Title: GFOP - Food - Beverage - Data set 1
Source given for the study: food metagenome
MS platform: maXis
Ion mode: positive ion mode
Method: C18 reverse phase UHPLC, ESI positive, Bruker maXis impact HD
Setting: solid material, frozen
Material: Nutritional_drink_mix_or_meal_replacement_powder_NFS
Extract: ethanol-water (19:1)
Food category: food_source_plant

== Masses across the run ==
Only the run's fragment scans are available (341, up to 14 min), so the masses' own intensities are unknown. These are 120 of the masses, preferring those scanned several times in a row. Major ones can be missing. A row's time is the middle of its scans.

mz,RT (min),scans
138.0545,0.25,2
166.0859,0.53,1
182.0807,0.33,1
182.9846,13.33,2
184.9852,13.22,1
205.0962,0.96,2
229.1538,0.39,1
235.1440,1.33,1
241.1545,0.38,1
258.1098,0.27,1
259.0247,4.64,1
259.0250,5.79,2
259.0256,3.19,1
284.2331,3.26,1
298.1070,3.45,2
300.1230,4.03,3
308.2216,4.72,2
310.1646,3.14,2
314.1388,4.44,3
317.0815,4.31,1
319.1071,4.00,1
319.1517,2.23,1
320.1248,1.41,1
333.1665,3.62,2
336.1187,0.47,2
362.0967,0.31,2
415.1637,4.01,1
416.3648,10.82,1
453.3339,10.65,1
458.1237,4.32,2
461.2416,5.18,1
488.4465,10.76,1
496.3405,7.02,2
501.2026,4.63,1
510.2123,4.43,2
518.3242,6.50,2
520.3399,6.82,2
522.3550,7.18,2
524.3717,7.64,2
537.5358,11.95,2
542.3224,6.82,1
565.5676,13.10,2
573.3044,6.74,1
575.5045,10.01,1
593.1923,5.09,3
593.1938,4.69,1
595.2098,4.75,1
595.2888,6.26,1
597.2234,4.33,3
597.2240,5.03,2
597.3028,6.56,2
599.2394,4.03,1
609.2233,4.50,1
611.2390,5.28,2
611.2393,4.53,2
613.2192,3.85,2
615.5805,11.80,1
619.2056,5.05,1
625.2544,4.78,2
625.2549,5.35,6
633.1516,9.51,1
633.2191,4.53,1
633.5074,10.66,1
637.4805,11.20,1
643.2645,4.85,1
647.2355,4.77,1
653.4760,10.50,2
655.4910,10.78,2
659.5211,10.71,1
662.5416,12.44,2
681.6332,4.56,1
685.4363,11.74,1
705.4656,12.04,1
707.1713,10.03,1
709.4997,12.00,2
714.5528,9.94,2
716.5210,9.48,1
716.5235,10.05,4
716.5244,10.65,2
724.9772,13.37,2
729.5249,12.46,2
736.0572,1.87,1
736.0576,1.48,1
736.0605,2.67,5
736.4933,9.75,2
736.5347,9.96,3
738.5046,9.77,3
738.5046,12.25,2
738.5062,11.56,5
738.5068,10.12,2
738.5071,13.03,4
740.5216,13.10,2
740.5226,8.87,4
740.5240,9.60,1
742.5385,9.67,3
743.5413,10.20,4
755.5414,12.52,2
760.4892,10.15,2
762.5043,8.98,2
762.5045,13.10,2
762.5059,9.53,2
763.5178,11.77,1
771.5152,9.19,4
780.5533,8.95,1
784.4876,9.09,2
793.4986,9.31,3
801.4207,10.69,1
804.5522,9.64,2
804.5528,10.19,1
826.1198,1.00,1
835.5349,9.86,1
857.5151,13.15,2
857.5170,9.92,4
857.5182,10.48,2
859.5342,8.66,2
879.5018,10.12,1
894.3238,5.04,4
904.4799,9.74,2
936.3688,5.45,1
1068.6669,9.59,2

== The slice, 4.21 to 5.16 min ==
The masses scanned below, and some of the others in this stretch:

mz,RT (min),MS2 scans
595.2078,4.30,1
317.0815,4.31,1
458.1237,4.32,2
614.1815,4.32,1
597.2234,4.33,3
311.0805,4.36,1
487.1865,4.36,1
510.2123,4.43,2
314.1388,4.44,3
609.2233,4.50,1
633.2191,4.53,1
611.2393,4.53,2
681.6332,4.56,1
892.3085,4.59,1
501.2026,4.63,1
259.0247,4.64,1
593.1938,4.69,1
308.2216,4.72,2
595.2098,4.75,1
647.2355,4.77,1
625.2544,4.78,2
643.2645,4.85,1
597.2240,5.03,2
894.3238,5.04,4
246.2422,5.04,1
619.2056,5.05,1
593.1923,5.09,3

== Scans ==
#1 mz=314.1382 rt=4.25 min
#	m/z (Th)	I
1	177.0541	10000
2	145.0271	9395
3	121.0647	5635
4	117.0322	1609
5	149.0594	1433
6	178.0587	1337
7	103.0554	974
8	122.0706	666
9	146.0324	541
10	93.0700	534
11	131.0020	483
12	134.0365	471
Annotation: C18H19NO4, seen as [M+H]+. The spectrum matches feruloyltyramine, COc1cc(C=CC(=O)NCCc2ccc(O)cc2)ccc1O (MSI level 2). Belongs to Benzenoids > Phenols.
Peak formulas, by exact mass: 93.0700 C7H9+; 121.0647 C8H9O+ (piece *CCc1ccc(O)cc1); 149.0594 C9H9O2+ (piece *C=Cc1ccc(O)c(OC)c1); 177.0541 C10H9O3+ feruloyl acylium

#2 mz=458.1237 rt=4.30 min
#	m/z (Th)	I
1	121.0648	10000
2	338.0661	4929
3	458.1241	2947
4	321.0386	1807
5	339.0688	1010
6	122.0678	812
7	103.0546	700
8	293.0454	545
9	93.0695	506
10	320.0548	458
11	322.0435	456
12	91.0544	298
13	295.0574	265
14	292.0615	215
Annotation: Formula candidates: C18H24N3O9S+, score 0.16. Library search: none.

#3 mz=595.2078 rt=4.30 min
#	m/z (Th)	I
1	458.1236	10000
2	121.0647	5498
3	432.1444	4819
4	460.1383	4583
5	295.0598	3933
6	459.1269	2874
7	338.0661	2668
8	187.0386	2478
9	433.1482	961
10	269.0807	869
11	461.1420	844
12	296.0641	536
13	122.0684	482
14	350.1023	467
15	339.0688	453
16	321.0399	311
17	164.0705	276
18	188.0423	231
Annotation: [M+H]+ of C34H30N2O8; best candidate, uncertain: Cannabisin A, O=C(NCCc1ccc(O)cc1)c1cc2cc(O)c(O)cc2c(-c2ccc(O)c(O)c2)c1C(=O)NCCc1ccc(O)cc1.
Ranked candidates for C34H30N2O8 [M+H]+: Cannabisin A, O=C(NCCc1ccc(O)cc1)c1cc2cc(O)c(O)cc2c(-c2ccc(O)c(O)c2)c1C(=O)NCCc1ccc(O)cc1: 53%; other: 47%
Peak formulas, by exact mass: 121.0647 C8H9O+; 187.0386 C11H7O3+; 269.0807 C16H13O4+; 295.0598 C17H11O5+; 338.0661 C18H12NO6+; 350.1023 C20H16NO5+; 432.1444 C25H22NO6+; 458.1236 C26H20NO7+; 460.1383 C26H22NO7+

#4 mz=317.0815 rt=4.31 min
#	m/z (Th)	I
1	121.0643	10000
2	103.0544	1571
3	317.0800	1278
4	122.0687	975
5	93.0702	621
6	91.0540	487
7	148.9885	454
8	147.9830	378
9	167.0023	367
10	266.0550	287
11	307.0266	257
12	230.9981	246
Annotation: No formula scored well. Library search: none.

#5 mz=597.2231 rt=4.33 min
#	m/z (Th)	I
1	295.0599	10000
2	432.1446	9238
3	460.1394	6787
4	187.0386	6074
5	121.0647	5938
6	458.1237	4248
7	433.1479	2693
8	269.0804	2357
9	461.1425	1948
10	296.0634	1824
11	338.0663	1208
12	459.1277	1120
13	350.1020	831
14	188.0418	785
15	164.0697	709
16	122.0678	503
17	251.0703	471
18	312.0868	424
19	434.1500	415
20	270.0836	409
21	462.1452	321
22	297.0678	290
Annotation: [M+H]+ of C34H32N2O8; best candidate, uncertain: Cannabisin B, O=C(NCCc1ccc(O)cc1)C1=Cc2cc(O)c(O)cc2C(c2ccc(O)c(O)c2)C1C(=O)NCCc1ccc(O)cc1.
Ranked candidates for C34H32N2O8 [M+H]+: Cannabisin B, O=C(NCCc1ccc(O)cc1)C1=Cc2cc(O)c(O)cc2C(c2ccc(O)c(O)c2)C1C(=O)NCCc1ccc(O)cc1: 50%; O=C(C=C1c2ccc(O)c(O)c2C(c2ccc(O)c(O)c2)C1C(=O)NCCc1ccc(O)cc1)NCCc1ccc(O)cc1: 5%; O=C(C=C1c2cc(O)c(O)cc2C(c2ccc(O)c(O)c2)C1C(=O)NCCc1ccc(O)cc1)NCCc1ccc(O)cc1: 4%; O=C(NCCc1ccc(O)cc1)C1C(=Cc2ccc(O)c(O)c2)C(=O)N(CCc2ccc(O)cc2)C1c1ccc(O)c(O)c1: 3%; other: 38%
Peak formulas, by exact mass: 121.0647 C8H9O+; 164.0697 C9H10NO2+; 187.0386 C11H7O3+; 251.0703 C16H11O3+; 269.0804 C16H13O4+; 295.0599 C17H11O5+; 312.0868 C17H14NO5+; 338.0663 C18H12NO6+; 350.1020 C20H16NO5+; 432.1446 C25H22NO6+; 458.1237 C26H20NO7+; 460.1394 C26H22NO7+

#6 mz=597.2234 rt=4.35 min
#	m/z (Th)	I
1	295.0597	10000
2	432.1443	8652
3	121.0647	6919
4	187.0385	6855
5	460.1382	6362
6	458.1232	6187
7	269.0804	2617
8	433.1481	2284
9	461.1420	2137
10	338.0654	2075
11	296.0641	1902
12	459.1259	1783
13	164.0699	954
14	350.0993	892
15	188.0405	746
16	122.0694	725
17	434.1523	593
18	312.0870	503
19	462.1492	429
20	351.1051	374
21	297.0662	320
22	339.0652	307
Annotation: Likely formula C34H32N2O8 ([M+H]+, ion C34H33N2O8+).
Ranked candidates for C34H32N2O8 [M+H]+: Cannabisin B, O=C(NCCc1ccc(O)cc1)C1=Cc2cc(O)c(O)cc2C(c2ccc(O)c(O)c2)C1C(=O)NCCc1ccc(O)cc1: 52%; O=C(C=C1c2ccc(O)c(O)c2C(c2ccc(O)c(O)c2)C1C(=O)NCCc1ccc(O)cc1)NCCc1ccc(O)cc1: 5%; O=C(C=C1c2cc(O)c(O)cc2C(c2ccc(O)c(O)c2)C1C(=O)NCCc1ccc(O)cc1)NCCc1ccc(O)cc1: 4%; O=C(NCCc1ccc(O)cc1)C1C(=Cc2ccc(O)c(O)c2)C(=O)N(CCc2ccc(O)cc2)C1c1ccc(O)c(O)c1: 3%; other: 36%
Peak formulas, by exact mass: 121.0647 C8H9O+; 164.0699 C9H10NO2+; 187.0385 C11H7O3+; 269.0804 C16H13O4+; 295.0597 C17H11O5+; 312.0870 C17H14NO5+; 338.0654 C18H12NO6+; 432.1443 C25H22NO6+; 458.1232 C26H20NO7+; 460.1382 C26H22NO7+; 462.1492 C33H20NO2+

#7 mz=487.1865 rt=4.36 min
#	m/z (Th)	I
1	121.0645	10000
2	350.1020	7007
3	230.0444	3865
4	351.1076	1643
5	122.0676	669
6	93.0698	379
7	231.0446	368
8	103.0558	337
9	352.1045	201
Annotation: Ion formula probably C28H27N2O6+.
Ranked candidates for C28H26N2O6 [M+H]+: COc1ccc2cc(C3CC(=O)Oc4cc(C)n(CCc5ccc(O)cc5)c(=O)c43)c(=O)n(C)c2c1: 16%; other: 84%
Peak formulas, by exact mass: 121.0645 C8H9O+; 230.0444 C12H8NO4+; 350.1020 C20H16NO5+

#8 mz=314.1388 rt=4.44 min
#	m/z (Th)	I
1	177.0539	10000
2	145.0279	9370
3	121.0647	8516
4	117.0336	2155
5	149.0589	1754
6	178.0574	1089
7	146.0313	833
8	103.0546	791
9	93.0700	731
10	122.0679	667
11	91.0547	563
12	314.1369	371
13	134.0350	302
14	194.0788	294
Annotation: [M+H]+, C18H19NO4, COc1cc(C=CC(=O)NCCc2ccc(O)cc2)ccc1O, feruloyltyramine [level 2] Regioisomers cannot be ruled out by MS2. Class: Phenols.
Peak formulas, by exact mass: 91.0547 C7H7+ benzyl/tropylium; 93.0700 C7H9+; 103.0546 C8H7+; 117.0336 C8H5O+; 121.0647 C8H9O+ (piece *CCc1ccc(O)cc1); 145.0279 C9H5O2+; 149.0589 C9H9O2+ (piece *C=Cc1ccc(O)c(OC)c1); 177.0539 C10H9O3+ feruloyl acylium; 314.1369 precursor

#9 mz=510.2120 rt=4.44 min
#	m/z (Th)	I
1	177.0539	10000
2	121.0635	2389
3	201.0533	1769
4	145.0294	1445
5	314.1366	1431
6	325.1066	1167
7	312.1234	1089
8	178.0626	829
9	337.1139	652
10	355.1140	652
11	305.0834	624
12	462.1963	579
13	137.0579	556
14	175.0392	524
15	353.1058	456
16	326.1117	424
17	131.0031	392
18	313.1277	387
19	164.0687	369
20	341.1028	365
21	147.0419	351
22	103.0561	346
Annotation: Likely Erythro-canabisine H, COc1cc(C(O)C(CO)Oc2ccc(C=CC(=O)NCCc3ccc(O)cc3)cc2OC)ccc1O (C28H31NO8, [M+H]+). Likely class: Lignan glycosides.
Ranked candidates for C28H31NO8 [M+H]+: Erythro-canabisine H, COc1cc(C(O)C(CO)Oc2ccc(C=CC(=O)NCCc3ccc(O)cc3)cc2OC)ccc1O: 74%; other: 26%
Peak formulas, by exact mass: 175.0392 C10H7O3+; 177.0539 C10H9O3+ feruloyl acylium; 312.1234 C18H18NO4+ (piece *Oc1ccc(C=CC(=O)NCCc2ccc(O)cc2)cc1OC); 314.1366 C15H22O7+•; 325.1066 C19H17O5+

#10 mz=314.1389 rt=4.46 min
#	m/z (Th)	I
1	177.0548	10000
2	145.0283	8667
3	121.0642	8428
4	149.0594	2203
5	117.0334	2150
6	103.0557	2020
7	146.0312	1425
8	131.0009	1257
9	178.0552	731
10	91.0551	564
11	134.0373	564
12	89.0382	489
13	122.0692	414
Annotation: [M+H]+, C18H19NO4, COc1cc(C=CC(=O)NCCc2ccc(O)cc2)ccc1O, feruloyltyramine [level 2] No standard was run, so an isomer is possible. (Phenols).
Peak formulas, by exact mass: 89.0382 C7H5+; 91.0551 C7H7+ benzyl/tropylium; 117.0334 C8H5O+; 121.0642 C8H9O+ (piece *CCc1ccc(O)cc1); 145.0283 C9H5O2+; 149.0594 C9H9O2+ (piece *C=Cc1ccc(O)c(OC)c1); 177.0548 C10H9O3+ feruloyl acylium

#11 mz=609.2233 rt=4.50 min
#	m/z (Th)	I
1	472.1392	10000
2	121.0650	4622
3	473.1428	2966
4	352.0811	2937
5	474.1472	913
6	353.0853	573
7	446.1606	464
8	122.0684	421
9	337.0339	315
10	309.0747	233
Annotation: Likely formula C35H32N2O8 ([M+H]+, ion C35H33N2O8+). Likely class: Arylnaphthalene lignans.
Ranked candidates for C35H32N2O8 [M+H]+: COc1cc2cc(C(=O)NCCc3ccc(O)cc3)c(C(=O)NCCc3ccc(O)cc3)c(-c3ccc(O)c(O)c3)c2cc1O (in silico): 14%; COc1cc(-c2c(C(=O)NCCc3ccc(O)cc3)c(C(=O)NCCc3ccc(O)cc3)cc3cc(O)c(O)cc23)ccc1O (in silico): 4%; other: 82%
Peak formulas, by exact mass: 121.0650 C8H9O+; 352.0811 C19H14NO6+; 446.1606 C26H24NO6+; 472.1392 C27H22NO7+

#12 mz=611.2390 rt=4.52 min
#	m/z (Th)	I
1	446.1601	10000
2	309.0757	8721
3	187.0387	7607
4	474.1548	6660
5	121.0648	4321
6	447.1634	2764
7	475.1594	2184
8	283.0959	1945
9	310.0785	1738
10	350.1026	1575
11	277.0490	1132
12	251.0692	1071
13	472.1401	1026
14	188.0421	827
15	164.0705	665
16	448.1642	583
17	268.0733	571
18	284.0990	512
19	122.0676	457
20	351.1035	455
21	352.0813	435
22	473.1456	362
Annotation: Likely formula C35H34N2O8 ([M+H]+, ion C35H35N2O8+).
Peak formulas, by exact mass: 121.0648 C8H9O+; 164.0705 C9H10NO2+; 187.0387 C11H7O3+; 251.0692 C16H11O3+; 277.0490 C17H9O4+; 283.0959 C17H15O4+; 309.0757 C18H13O5+; 350.1026 C20H16NO5+; 352.0813 C19H14NO6+; 446.1601 C26H24NO6+; 472.1401 C27H22NO7+; 474.1548 C27H24NO7+

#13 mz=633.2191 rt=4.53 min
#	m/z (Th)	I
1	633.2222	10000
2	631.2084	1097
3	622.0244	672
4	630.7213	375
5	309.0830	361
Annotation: Elutes with scan 12, and together they fit one molecule, C35H34N2O8, as [M+H]+ there and [M+Na]+ here. So this ion is probably C35H34N2NaO8+.

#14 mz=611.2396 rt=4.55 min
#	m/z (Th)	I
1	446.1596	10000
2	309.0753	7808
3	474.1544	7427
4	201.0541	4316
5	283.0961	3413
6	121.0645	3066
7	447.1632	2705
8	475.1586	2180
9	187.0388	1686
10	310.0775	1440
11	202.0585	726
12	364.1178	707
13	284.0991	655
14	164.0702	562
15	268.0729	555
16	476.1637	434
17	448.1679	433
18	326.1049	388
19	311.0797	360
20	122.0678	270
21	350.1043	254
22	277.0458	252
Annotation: Likely formula C35H34N2O8 ([M+H]+, ion C35H35N2O8+).
Peak formulas, by exact mass: 121.0645 C8H9O+; 164.0702 C9H10NO2+; 187.0388 C11H7O3+; 201.0541 C12H9O3+; 283.0961 C17H15O4+; 309.0753 C18H13O5+; 364.1178 C21H18NO5+; 446.1596 C26H24NO6+; 474.1544 C27H24NO7+

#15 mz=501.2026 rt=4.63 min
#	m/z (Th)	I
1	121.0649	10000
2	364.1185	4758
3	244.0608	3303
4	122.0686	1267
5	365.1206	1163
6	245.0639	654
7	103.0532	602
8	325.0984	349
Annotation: Ion formula probably C29H29N2O6+.
Peak formulas, by exact mass: 103.0532 C8H7+; 121.0649 C8H9O+; 244.0608 C13H10NO4+; 364.1185 C21H18NO5+

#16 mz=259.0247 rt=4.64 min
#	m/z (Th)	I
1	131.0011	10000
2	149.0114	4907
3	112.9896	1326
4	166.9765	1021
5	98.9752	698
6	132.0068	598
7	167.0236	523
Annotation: Likely metal adduct ion.

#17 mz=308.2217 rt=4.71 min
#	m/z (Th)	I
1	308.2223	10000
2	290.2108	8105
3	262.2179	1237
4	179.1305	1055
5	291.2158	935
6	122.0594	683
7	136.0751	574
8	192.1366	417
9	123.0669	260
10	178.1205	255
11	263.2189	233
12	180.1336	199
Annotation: Likely formula C18H29NO3 ([M+H]+, ion C18H30NO3+). Likely class: Pyridines and derivatives.
Peak formulas, by exact mass: 122.0594 C7H8NO+; 136.0751 C8H10NO+; 179.1305 C11H17NO+•; 290.2108 C18H28NO2+ (loss of H2O); 308.2223 precursor

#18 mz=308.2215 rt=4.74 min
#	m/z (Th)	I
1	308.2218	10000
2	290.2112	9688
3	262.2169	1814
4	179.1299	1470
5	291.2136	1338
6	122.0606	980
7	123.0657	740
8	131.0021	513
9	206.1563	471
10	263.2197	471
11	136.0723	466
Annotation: Likely formula C18H29NO3 ([M+H]+, ion C18H30NO3+).
Ranked candidates for C18H29NO3 [M+H]+: 1-hydroxy-12-(5-hydroxy-6-methylpyridin-2-yl)dodecan-6-one, Cc1nc(CCCCCCC(=O)CCCCCO)ccc1O: 6%; 12-(4-hydroxyanilino)dodecanoic acid, O=C(O)CCCCCCCCCCCNc1ccc(O)cc1: 4%; O=C(O)CC1(CN2CC3(CCCCC3)CC2=O)CCCCC1: 3%; other: 87%
Peak formulas, by exact mass: 122.0606 C7H8NO+; 179.1299 C11H17NO+•; 262.2169 C17H28NO+ (loss of CH2O2); 290.2112 C18H28NO2+ (loss of H2O); 308.2218 precursor

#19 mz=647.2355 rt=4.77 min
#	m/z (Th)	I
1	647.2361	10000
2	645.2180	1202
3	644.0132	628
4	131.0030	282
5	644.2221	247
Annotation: Ion formula probably C36H36N2NaO8+. Another ion of the same compound would help confirm this.

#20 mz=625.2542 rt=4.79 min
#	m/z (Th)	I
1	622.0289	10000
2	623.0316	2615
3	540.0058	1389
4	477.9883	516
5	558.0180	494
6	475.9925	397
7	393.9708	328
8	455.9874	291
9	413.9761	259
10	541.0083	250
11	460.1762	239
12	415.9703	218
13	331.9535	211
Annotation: Ion formula probably C36H37N2O8+. Some main peaks are unassigned, so the spectrum may be mixed.

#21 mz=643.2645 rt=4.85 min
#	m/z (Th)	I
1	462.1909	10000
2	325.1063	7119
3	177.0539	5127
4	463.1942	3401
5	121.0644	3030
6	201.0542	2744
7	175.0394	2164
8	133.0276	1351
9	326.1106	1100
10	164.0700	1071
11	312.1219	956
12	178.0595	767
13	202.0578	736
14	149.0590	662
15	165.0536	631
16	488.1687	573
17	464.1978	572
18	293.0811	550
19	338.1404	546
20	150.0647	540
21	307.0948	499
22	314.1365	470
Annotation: [M+H]+ of C36H38N2O9; best candidate, uncertain: Cannabisin E, COc1cc(C(O)C(Oc2ccc(C=CC(=O)NCCc3ccc(O)cc3)cc2OC)C(=O)NCCc2ccc(O)cc2)ccc1O.
Ranked candidates for C36H38N2O9 [M+H]+: Cannabisin E, COc1cc(C(O)C(Oc2ccc(C=CC(=O)NCCc3ccc(O)cc3)cc2OC)C(=O)NCCc2ccc(O)cc2)ccc1O: 58%; COc1cc(C=CC(=O)NCCc2ccc(O)cc2)cc(OC(C(=O)NCCc2ccc(O)cc2)C(O)c2ccc(O)c(OC)c2)c1: 11%; other: 31%
Peak formulas, by exact mass: 121.0644 C8H9O+; 133.0276 C8H5O2+; 149.0590 C9H9O2+; 164.0700 C9H10NO2+; 165.0536 C9H9O3+; 175.0394 C10H7O3+; 177.0539 C10H9O3+; 201.0542 C12H9O3+; 293.0811 C18H13O4+; 307.0948 C19H15O4+; 312.1219 C18H18NO4+; 325.1063 C19H17O5+; 462.1909 C27H28NO6+; 488.1687 C28H26NO7+

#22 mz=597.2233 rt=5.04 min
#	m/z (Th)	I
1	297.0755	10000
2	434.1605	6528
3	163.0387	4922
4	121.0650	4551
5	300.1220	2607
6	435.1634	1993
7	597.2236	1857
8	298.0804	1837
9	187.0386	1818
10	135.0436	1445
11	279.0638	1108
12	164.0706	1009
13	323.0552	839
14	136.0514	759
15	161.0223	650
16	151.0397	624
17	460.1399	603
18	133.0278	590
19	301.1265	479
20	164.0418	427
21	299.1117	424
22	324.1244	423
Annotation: Formula candidates: C34H33N2O8+, score 0.11. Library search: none.

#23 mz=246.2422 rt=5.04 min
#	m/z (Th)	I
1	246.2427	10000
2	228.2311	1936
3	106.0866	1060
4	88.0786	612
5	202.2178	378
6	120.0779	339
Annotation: The ion is C14H32NO2+. Likely class: Fatty Acyls.
Peak formulas, by exact mass: 228.2311 C14H30NO+ (loss of H2O); 246.2427 precursor

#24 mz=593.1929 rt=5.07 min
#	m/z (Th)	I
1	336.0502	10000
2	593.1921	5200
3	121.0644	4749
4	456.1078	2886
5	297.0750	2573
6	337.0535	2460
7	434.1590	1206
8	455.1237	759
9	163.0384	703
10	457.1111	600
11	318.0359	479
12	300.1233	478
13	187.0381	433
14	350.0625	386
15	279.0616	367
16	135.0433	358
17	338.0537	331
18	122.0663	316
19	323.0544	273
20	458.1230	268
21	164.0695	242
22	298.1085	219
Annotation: Likely formula C34H28N2O8 ([M+H]+, ion C34H29N2O8+).
Ranked candidates for C34H28N2O8 [M+H]+: O=C(NCCc1ccc(O)cc1)c1cc2ccc(O)c3c2c(c1C(=O)NCCc1ccc(O)cc1)-c1cc(O)c(O)cc1O3 (in silico): 11%; O=C1C=CC(c2c(C(=O)NCCc3ccc(O)cc3)c(C(=O)NCCc3ccc(O)cc3)cc3cc(O)c(O)cc23)=CC1=O (in silico): 4%; other: 85%
Peak formulas, by exact mass: 121.0644 C8H9O+; 163.0384 C9H7O3+; 187.0381 C11H7O3+; 297.0750 C17H13O5+; 300.1233 C17H18NO4+; 336.0502 C18H10NO6+; 434.1590 C25H24NO6+; 455.1237 C26H19N2O6+; 456.1078 C26H18NO7+; 593.1921 precursor

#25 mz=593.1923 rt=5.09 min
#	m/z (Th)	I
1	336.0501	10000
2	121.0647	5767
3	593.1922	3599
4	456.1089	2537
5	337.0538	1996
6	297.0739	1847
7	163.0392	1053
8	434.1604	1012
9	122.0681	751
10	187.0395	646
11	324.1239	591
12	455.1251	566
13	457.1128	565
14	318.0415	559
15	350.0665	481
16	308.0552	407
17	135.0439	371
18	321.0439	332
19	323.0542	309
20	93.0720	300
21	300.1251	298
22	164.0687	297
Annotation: Likely formula C34H28N2O8 ([M+H]+, ion C34H29N2O8+).
Ranked candidates for C34H28N2O8 [M+H]+: O=C(NCCc1ccc(O)cc1)c1cc2ccc(O)c3c2c(c1C(=O)NCCc1ccc(O)cc1)-c1cc(O)c(O)cc1O3 (in silico): 11%; O=C1C=CC(c2c(C(=O)NCCc3ccc(O)cc3)c(C(=O)NCCc3ccc(O)cc3)cc3cc(O)c(O)cc23)=CC1=O (in silico): 4%; other: 85%
Peak formulas, by exact mass: 121.0647 C8H9O+; 163.0392 C9H7O3+; 187.0395 C11H7O3+; 308.0552 C17H10NO5+; 324.1239 C19H18NO4+; 336.0501 C18H10NO6+; 350.0665 C19H12NO6+; 434.1604 C25H24NO6+; 456.1089 C26H18NO7+; 593.1922 precursor

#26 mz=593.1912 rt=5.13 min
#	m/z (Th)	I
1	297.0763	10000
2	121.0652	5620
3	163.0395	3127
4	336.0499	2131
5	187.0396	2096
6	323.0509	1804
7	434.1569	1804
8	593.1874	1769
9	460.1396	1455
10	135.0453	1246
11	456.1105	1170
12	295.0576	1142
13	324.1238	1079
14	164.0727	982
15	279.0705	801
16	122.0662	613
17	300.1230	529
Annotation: Likely formula C34H28N2O8 ([M+H]+, ion C34H29N2O8+).
Ranked candidates for C34H28N2O8 [M+H]+: O=C(NCCc1ccc(O)cc1)c1cc2ccc(O)c3c2c(c1C(=O)NCCc1ccc(O)cc1)-c1cc(O)c(O)cc1O3 (in silico): 11%; O=C1C=CC(c2c(C(=O)NCCc3ccc(O)cc3)c(C(=O)NCCc3ccc(O)cc3)cc3cc(O)c(O)cc23)=CC1=O (in silico): 4%; other: 85%
Peak formulas, by exact mass: 121.0652 C8H9O+; 163.0395 C9H7O3+; 187.0396 C11H7O3+; 297.0763 C17H13O5+; 300.1230 C17H18NO4+; 323.0509 C13H11N2O8+; 324.1238 C19H18NO4+; 336.0499 C18H10NO6+; 456.1105 C29H16N2O4+•; 460.1396 C26H22NO7+; 593.1874 precursor

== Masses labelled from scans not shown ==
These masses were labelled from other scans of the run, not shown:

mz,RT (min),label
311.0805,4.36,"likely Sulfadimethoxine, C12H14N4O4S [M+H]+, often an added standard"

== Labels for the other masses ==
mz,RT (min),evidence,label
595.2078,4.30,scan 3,"tentatively Cannabisin A, C34H30N2O8 [M+H]+"
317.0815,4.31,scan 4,unknown
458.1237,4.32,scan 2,unknown
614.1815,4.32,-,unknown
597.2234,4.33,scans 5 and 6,"tentatively Cannabisin B, C34H32N2O8 [M+H]+"
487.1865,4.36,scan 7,tentatively C28H27N2O6+
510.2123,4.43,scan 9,"likely Erythro-canabisine H, C28H31NO8 [M+H]+"
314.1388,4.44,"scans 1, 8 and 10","putatively feruloyltyramine, C18H19NO4 [M+H]+"
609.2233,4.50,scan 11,probably C35H32N2O8 [M+H]+
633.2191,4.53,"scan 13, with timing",probably [M+Na]+ of the molecule that gives 611.2393 (C35H34N2O8)
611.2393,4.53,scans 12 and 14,probably C35H34N2O8 [M+H]+
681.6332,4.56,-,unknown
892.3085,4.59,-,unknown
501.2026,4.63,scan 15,tentatively C29H29N2O6+
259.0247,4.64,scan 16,probably a metal adduct ion
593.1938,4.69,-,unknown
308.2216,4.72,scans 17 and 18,probably C18H29NO3 [M+H]+
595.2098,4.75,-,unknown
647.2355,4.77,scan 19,tentatively C36H36N2NaO8+
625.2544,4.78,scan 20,tentatively C36H37N2O8+ (the spectrum may be mixed)
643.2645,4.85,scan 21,"tentatively Cannabisin E, C36H38N2O9 [M+H]+"
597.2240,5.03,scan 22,unknown
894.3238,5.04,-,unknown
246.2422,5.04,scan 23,C14H32NO2+
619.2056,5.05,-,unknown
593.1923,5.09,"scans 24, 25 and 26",probably C34H28N2O8 [M+H]+

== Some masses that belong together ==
- At 4.53 min, 2 masses probably come from one molecule, C35H34N2O8: 611.2393 [M+H]+ and 633.2191 [M+Na]+.